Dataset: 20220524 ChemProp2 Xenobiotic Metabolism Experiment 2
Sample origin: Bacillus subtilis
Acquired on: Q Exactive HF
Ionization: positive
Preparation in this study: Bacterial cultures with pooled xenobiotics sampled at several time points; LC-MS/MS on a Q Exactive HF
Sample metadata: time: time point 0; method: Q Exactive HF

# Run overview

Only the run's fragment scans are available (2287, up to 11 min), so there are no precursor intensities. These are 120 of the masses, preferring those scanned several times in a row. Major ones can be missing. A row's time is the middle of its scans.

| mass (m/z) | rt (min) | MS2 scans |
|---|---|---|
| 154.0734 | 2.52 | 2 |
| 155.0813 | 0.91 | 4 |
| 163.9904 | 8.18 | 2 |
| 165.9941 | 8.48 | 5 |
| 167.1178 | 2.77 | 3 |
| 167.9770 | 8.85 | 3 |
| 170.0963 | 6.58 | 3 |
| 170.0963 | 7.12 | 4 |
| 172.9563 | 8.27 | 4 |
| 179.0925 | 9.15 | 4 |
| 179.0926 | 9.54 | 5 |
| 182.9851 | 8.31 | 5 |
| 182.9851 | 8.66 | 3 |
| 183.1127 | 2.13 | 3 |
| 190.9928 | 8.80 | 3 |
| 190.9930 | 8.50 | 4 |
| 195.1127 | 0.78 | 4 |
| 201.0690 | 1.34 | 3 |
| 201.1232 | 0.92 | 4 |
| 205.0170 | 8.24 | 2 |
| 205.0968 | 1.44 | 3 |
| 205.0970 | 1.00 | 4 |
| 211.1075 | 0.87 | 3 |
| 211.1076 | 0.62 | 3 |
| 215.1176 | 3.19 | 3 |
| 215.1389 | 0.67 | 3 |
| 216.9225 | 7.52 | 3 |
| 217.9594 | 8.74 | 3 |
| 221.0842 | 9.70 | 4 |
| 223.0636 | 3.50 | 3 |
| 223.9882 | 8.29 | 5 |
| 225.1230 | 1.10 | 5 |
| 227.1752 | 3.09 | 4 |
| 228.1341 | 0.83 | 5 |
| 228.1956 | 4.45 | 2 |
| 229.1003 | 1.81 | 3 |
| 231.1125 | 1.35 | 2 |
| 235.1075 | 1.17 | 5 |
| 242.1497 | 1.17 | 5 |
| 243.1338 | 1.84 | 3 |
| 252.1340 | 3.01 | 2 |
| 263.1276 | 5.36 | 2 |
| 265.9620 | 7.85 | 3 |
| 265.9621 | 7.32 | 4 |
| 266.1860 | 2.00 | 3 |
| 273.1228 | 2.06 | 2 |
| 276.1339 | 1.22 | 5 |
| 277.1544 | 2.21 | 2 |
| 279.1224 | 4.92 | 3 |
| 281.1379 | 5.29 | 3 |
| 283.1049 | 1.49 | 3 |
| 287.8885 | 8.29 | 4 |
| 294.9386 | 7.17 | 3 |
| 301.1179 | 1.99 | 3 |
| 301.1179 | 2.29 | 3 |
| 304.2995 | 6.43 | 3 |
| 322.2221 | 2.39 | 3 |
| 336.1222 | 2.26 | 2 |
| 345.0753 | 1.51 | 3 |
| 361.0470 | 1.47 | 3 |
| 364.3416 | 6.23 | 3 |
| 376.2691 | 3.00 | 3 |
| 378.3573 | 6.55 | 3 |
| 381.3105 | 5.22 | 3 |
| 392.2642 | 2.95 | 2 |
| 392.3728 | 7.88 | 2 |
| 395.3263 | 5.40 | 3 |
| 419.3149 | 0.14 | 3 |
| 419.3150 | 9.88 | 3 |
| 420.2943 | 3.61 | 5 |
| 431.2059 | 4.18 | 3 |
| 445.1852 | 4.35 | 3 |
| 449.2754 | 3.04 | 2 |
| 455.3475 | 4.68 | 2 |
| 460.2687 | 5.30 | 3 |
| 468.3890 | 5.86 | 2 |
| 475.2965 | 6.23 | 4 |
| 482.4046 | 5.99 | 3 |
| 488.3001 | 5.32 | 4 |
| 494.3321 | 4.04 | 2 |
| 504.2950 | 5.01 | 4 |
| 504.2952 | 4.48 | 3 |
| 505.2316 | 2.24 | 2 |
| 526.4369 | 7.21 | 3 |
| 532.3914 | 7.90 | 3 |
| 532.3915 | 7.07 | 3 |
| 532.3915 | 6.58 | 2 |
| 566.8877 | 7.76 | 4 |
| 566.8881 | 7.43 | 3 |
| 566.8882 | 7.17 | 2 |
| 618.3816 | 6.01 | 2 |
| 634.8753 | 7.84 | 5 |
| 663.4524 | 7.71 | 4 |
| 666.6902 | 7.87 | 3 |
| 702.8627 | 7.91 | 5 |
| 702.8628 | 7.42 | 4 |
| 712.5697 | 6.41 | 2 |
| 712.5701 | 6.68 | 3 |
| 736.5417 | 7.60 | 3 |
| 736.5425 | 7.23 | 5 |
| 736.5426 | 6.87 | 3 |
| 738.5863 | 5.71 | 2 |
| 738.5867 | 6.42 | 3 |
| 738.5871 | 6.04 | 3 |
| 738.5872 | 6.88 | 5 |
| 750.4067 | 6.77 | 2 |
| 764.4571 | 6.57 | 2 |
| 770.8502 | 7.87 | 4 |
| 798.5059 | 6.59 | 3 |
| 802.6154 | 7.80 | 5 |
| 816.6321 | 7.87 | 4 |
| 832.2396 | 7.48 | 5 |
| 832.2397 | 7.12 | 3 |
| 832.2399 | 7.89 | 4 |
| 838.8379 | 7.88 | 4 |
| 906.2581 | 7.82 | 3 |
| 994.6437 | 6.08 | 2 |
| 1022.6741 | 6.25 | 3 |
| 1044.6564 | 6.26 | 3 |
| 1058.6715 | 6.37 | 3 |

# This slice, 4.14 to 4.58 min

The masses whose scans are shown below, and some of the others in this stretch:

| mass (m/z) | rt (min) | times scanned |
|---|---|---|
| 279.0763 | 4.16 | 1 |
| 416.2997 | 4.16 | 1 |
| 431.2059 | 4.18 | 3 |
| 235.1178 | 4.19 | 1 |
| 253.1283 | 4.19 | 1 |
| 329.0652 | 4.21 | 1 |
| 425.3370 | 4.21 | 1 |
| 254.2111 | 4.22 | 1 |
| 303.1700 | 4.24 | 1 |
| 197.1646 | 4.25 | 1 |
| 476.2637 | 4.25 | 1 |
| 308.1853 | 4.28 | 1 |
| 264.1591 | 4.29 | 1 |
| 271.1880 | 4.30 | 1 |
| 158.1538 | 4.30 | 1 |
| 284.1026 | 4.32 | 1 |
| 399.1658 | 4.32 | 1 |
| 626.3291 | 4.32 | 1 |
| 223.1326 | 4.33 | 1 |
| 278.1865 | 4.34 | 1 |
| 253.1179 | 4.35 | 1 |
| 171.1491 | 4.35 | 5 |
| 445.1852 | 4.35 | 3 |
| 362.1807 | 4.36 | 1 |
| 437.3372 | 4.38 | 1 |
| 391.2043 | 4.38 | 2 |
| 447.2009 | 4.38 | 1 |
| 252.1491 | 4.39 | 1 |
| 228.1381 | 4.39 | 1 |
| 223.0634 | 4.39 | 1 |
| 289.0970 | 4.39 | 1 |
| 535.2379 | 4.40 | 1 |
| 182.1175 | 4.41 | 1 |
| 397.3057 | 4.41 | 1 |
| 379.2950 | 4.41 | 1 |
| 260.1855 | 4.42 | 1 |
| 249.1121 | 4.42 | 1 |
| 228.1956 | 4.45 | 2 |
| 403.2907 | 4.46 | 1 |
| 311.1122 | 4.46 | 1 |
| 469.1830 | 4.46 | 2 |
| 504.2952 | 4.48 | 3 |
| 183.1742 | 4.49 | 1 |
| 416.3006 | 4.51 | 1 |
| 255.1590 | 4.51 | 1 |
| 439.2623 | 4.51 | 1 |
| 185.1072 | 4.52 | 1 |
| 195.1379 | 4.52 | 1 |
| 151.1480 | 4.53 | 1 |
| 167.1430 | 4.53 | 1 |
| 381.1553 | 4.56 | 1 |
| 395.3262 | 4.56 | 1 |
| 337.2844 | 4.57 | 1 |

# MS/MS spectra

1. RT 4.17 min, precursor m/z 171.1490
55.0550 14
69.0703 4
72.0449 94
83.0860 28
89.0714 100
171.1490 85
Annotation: Assigned ions: 89.0714 C3H9N2O+, 83.0860 C6H11+, 72.0449 C3H6NO+. Ion C9H19N2O+, likely [M+H]+ of C9H18N2O; structure open. Confidence 0.90.
Ranked candidates for C9H18N2O [M+H]+: 3-Cyclohexyl-1,1-dimethylurea, CN(C)C(=O)NC1CCCCC1 28%; not listed 72%

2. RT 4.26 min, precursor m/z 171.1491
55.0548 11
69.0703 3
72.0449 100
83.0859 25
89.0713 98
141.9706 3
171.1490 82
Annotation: Fragments: 89.0713 C3H9N2O+, 83.0859 C6H11+, 72.0449 C3H6NO+, 55.0548 C4H7+. Ion C9H19N2O+, likely [M+H]+ of C9H18N2O; structure open. Confidence 0.90.
Ranked candidates for C9H18N2O [M+H]+: 3-Cyclohexyl-1,1-dimethylurea, CN(C)C(=O)NC1CCCCC1 28%; not listed 72%

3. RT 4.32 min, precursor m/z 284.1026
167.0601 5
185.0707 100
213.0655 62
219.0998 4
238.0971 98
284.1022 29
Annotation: Fragment formulas: 238.0971 C14H12N3O+, 185.0707 C11H9N2O+. Ion C15H14N3O3+, likely [M+H]+ of C15H13N3O3; structure open. Confidence 1.00.
Ranked candidates for C15H13N3O3 [M+H]+: 2-(9H-pyrido[3,4-b]indole-3-carbonylamino)propanoic acid, CC(NC(=O)c1cc2c(cn1)[nH]c1ccccc12)C(=O)O 29%; CC(NC(=O)c1nccc2c1[nH]c1ccccc12)C(=O)O (in silico) 15%; not listed 56%

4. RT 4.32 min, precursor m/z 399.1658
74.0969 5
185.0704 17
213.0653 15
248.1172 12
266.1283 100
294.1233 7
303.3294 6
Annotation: Fragment formulas: 266.1283 C16H16N3O+, 185.0704 C11H9N2O+. Ion C20H23N4O5+, likely [M+H]+ of C20H22N4O5; structure open. Confidence 0.99.
Ranked candidates for C20H22N4O5 [M+H]+: CC(C)C(NC(=O)c1cc2c(cn1)[nH]c1ccccc12)C(=O)NC(CO)C(=O)O (in silico) 21%; not listed 79%

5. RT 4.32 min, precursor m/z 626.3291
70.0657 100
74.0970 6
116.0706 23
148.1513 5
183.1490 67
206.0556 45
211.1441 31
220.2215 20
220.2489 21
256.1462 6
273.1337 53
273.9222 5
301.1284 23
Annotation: Fragments: 206.0556 C9H8N3O3+, 183.1490 C10H19N2O+, 70.0657 C4H8N+. Tentative composition C31H44N7O7+. Confidence 0.83.

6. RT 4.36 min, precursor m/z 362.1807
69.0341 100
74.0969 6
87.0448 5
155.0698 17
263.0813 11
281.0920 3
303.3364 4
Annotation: Fragment formulas: 155.0698 C8H11O3+, 87.0448 C4H7O2+, 69.0341 C4H5O+. Ion C16H28NO8+, likely [M+NH4]+ of C16H24O8; structure open. Confidence 0.95.
Ranked candidates for C16H24O8 [M+NH4]+: CC1CC(=O)OC(C)CC(=O)OC(C)CC(=O)OC(C)CC(=O)O1 48%; CC=CC(=O)OC(C)CC(=O)OC(C)CC(=O)OC(C)CC(=O)O (in silico) 3%; not listed 49%

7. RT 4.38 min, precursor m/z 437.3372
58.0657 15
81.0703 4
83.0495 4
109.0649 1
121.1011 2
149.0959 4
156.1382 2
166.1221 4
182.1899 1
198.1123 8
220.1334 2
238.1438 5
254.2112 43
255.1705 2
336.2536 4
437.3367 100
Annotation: Peaks explained: 254.2112 C15H28NO2+, 198.1123 C10H16NO3+, 58.0657 C3H8N+. Ion C25H45N2O4+, likely [M+H]+ of C25H44N2O4; structure open. Confidence 0.92.
Ranked candidates for C25H44N2O4 [M+H]+: CC1(C)CC2(CC(C)(C)N1)OC1(CCCCCCCCCCC1)N(CCC(=O)O)C2=O 44%; not listed 56%

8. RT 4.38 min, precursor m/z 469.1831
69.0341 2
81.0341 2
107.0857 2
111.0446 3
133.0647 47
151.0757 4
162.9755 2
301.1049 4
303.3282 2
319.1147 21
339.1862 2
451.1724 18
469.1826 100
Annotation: The ion is C24H30NaO8+. Another ion of the same compound would help confirm this. Confidence 0.97.

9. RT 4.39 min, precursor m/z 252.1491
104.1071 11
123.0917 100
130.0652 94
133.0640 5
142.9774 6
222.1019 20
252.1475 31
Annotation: The ion is C16H18N3+. Confidence 1.00.

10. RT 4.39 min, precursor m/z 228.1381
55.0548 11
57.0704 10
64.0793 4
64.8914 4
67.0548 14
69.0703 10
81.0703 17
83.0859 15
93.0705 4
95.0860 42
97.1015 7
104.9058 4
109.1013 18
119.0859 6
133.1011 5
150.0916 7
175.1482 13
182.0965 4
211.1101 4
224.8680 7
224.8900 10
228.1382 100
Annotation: Fragment formulas: 109.1013 C8H13+, 95.0860 C7H11+, 83.0859 C6H11+, 81.0703 C6H9+, 67.0548 C5H7+, 55.0548 C4H7+. The ion is C15H18NO+. Confidence 0.99.

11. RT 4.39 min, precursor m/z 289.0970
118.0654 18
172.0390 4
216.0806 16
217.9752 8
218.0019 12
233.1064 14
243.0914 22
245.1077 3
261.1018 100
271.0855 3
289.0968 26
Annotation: Precursor loses CO to 261.1018, CH2O2 to 243.0914. Peaks explained: 261.1018 C17H13N2O+, 243.0914 C17H11N2+, 216.0806 C16H10N+, 118.0654 C8H8N+. Ion C18H13N2O2+, likely [M+H]+ of C18H12N2O2; structure open. Confidence 0.89.
Ranked candidates for C18H12N2O2 [M+H]+: 2-(3-formyl-1H-indol-2-yl)-1H-indole-3-carbaldehyde, O=Cc1c(-c2[nH]c3ccccc3c2C=O)[nH]c2ccccc12 11%; O=CC(=C1C(=O)Nc2ccccc21)c1c[nH]c2ccccc12 (in silico) 8%; 1,2-Bis(1H-indol-3-yl)ethane-1,2-dione, O=C(C(=O)c1c[nH]c2ccccc12)c1c[nH]c2ccccc12 4%; not listed 77%

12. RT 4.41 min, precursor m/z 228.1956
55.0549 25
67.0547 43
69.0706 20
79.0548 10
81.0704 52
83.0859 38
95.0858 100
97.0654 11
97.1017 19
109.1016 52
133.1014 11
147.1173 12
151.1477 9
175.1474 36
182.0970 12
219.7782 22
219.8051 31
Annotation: Peaks explained: 109.1016 C8H13+, 95.0858 C7H11+, 81.0704 C6H9+. The ion is C13H26NO2+. Confidence 1.00.

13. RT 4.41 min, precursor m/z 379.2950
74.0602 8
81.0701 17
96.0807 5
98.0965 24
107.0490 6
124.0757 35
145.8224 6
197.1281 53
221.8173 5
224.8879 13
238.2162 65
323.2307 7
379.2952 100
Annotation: Assigned product ions: 238.2162 C15H28NO+, 197.1281 C10H17N2O2+, 124.0757 C7H10NO+, 98.0965 C6H12N+, 81.0701 C6H9+, 74.0602 C3H8NO+. Ion C22H39N2O3+, likely [M+H]+ of C22H38N2O3; structure open. Confidence 0.77.
Ranked candidates for C22H38N2O3 [M+H]+: CC1(C)CC2(CC(C)(C)N1OC1CCCCC1)OC1(CCCCC1)NC2=O 6%; CC1(C)CC2(CC(C)(C)N1OC1CCCCC1)NC(=O)C1(CCCCC1)O2 5%; not listed 89%

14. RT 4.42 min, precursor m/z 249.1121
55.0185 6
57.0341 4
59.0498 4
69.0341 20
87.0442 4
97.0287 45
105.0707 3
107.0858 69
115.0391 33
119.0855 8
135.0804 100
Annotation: Assigned product ions: 135.0804 C9H11O+, 107.0858 C8H11+. Tentative composition C14H17O4+. Confidence 0.81.

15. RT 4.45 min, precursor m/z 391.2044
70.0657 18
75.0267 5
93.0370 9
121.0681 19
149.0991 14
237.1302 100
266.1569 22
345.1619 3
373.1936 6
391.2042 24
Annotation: Formula candidates: C21H31N2O3S+, score 0.86. Top candidate: [M+H]+ of C21H30N2O3S. Under C21H31N2O3S+: fragment formulas: 266.1569 C15H24NOS+, 237.1302 C14H21OS+, 121.0681 C5H13OS+, 70.0657 C4H8N+.

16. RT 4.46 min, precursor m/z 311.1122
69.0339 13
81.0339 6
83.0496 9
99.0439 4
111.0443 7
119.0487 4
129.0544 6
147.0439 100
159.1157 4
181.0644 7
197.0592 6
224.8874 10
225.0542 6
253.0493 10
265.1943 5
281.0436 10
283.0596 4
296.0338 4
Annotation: Peaks explained: 147.0439 C9H7O2+, 83.0496 C5H7O+, 69.0339 C4H5O+. Ion C15H19O7+, likely [M+H]+ of C15H18O7; structure open. Confidence 0.71.

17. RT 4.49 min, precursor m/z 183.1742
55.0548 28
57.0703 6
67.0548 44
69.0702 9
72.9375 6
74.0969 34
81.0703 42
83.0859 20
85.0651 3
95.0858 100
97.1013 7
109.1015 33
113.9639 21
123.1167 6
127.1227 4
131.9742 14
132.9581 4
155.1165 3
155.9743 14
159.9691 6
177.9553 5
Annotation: Assigned product ions: 95.0858 C7H11+, 81.0703 C6H9+, 67.0548 C5H7+. The ion is C12H23O+. Confidence 1.00.
Ranked candidates for C12H22O [M+H]+: dodec-6-en-2-one, CCCCCC=CCCCC(C)=O 5%; not listed 95%

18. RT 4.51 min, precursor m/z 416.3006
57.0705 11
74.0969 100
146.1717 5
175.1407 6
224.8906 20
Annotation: By mass alone: 74.0969 C4H12N+. Formula candidates: C22H42NO6+, score 0.24.

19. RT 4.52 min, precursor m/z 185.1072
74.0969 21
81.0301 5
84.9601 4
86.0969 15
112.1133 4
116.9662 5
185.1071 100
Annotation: Tentative composition C12H13N2+.

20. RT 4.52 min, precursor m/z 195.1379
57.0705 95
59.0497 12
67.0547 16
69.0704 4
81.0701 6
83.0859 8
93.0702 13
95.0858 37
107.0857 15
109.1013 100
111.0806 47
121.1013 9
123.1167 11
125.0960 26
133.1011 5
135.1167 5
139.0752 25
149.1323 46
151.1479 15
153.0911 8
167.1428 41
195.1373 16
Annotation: Assigned product ions: 149.1323 C11H17+, 111.0806 C7H11O+, 109.1013 C8H13+, 57.0705 C4H9+. The ion is C12H19O2+. Confidence 1.00.

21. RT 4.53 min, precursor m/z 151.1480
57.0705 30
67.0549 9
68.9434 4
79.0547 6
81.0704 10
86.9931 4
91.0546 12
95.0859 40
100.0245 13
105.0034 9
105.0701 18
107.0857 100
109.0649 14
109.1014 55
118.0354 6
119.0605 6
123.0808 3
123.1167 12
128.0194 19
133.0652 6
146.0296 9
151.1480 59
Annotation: Fragments: 109.1014 C8H13+, 107.0857 C8H11+, 95.0859 C7H11+. The ion is C11H19+. Confidence 1.00.

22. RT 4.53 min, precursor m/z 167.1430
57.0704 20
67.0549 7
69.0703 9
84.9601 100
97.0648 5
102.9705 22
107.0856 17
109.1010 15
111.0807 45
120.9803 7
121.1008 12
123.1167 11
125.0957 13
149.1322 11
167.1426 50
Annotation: Precursor loses H2O to 149.1322, C3H6 to 125.0957, C2H6O to 121.1008, C4H8 to 111.0807. Assigned ions: 125.0957 C8H13O+, 121.1008 C9H13+, 111.0807 C7H11O+, 109.1010 C8H13+, 107.0856 C8H11+, 57.0704 C4H9+. Ion C11H19O+, likely [M+H]+ of C11H18O; structure open. Confidence 0.97.

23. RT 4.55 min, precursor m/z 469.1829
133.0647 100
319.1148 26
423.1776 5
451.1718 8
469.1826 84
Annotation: Assigned ions: 451.1718 C24H28NaO7+, 319.1148 C15H20NaO6+, 133.0647 C9H9O+. Tentative composition C24H30NaO8+. Confidence 0.54.

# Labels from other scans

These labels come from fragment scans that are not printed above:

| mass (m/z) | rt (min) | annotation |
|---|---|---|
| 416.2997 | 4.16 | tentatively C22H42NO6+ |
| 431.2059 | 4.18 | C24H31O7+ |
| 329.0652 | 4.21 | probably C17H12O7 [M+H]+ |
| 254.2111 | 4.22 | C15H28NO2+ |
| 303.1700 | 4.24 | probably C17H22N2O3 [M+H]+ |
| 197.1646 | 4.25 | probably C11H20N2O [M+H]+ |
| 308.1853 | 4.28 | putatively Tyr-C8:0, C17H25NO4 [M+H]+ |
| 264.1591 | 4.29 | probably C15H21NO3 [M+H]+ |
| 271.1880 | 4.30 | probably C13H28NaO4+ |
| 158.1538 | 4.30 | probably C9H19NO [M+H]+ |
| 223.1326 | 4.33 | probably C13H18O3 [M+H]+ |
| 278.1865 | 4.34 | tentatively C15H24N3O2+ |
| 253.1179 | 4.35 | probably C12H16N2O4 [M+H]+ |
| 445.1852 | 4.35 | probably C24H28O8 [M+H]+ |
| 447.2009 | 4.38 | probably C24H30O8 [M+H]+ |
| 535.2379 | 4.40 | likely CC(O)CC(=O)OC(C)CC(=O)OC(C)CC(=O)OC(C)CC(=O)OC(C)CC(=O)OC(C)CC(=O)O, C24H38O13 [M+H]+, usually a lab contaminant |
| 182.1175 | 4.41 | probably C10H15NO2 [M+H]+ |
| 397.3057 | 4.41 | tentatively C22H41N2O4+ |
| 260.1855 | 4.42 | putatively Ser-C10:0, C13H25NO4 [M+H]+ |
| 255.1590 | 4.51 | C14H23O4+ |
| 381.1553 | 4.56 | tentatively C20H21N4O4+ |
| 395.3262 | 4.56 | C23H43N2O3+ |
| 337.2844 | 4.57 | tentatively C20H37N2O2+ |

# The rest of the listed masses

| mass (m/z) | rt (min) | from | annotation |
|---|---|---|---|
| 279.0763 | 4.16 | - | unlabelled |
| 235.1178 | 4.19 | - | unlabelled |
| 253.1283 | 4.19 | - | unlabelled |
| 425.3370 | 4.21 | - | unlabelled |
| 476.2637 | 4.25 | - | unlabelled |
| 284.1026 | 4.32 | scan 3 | probably C15H13N3O3 [M+H]+ |
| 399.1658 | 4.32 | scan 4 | probably C20H22N4O5 [M+H]+ |
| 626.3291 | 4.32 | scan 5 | tentatively C31H44N7O7+ |
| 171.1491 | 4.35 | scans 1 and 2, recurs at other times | probably C9H18N2O [M+H]+ (perhaps background, or a peak's tail) |
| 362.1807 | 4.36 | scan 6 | probably C16H24O8 [M+NH4]+ |
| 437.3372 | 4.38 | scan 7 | probably C25H44N2O4 [M+H]+ |
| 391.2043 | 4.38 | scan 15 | unlabelled |
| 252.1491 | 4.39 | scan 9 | C16H18N3+ |
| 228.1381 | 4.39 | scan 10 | C15H18NO+ |
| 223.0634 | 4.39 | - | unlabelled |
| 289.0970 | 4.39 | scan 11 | probably C18H12N2O2 [M+H]+ |
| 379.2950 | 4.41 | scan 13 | probably C22H38N2O3 [M+H]+ |
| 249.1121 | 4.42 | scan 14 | tentatively C14H17O4+ |
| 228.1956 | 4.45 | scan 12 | C13H26NO2+ |
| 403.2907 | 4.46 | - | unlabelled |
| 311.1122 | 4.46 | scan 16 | probably C15H18O7 [M+H]+ |
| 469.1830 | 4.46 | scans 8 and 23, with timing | probably [M+Na]+ of the molecule that gives 447.2009 (C24H30O8) |
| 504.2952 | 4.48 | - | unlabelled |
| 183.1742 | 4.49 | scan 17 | C12H23O+ |
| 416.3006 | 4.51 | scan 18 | unlabelled |
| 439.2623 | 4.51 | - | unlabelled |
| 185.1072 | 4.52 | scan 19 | tentatively C12H13N2+ |
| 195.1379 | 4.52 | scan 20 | C12H19O2+ |
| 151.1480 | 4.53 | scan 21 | C11H19+ |
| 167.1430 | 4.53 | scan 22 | probably C11H18O [M+H]+ |

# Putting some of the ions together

- At 4.38 min, 2 masses probably come from one molecule, C24H30O8: 447.2009 [M+H]+ and 469.1830 [M+Na]+.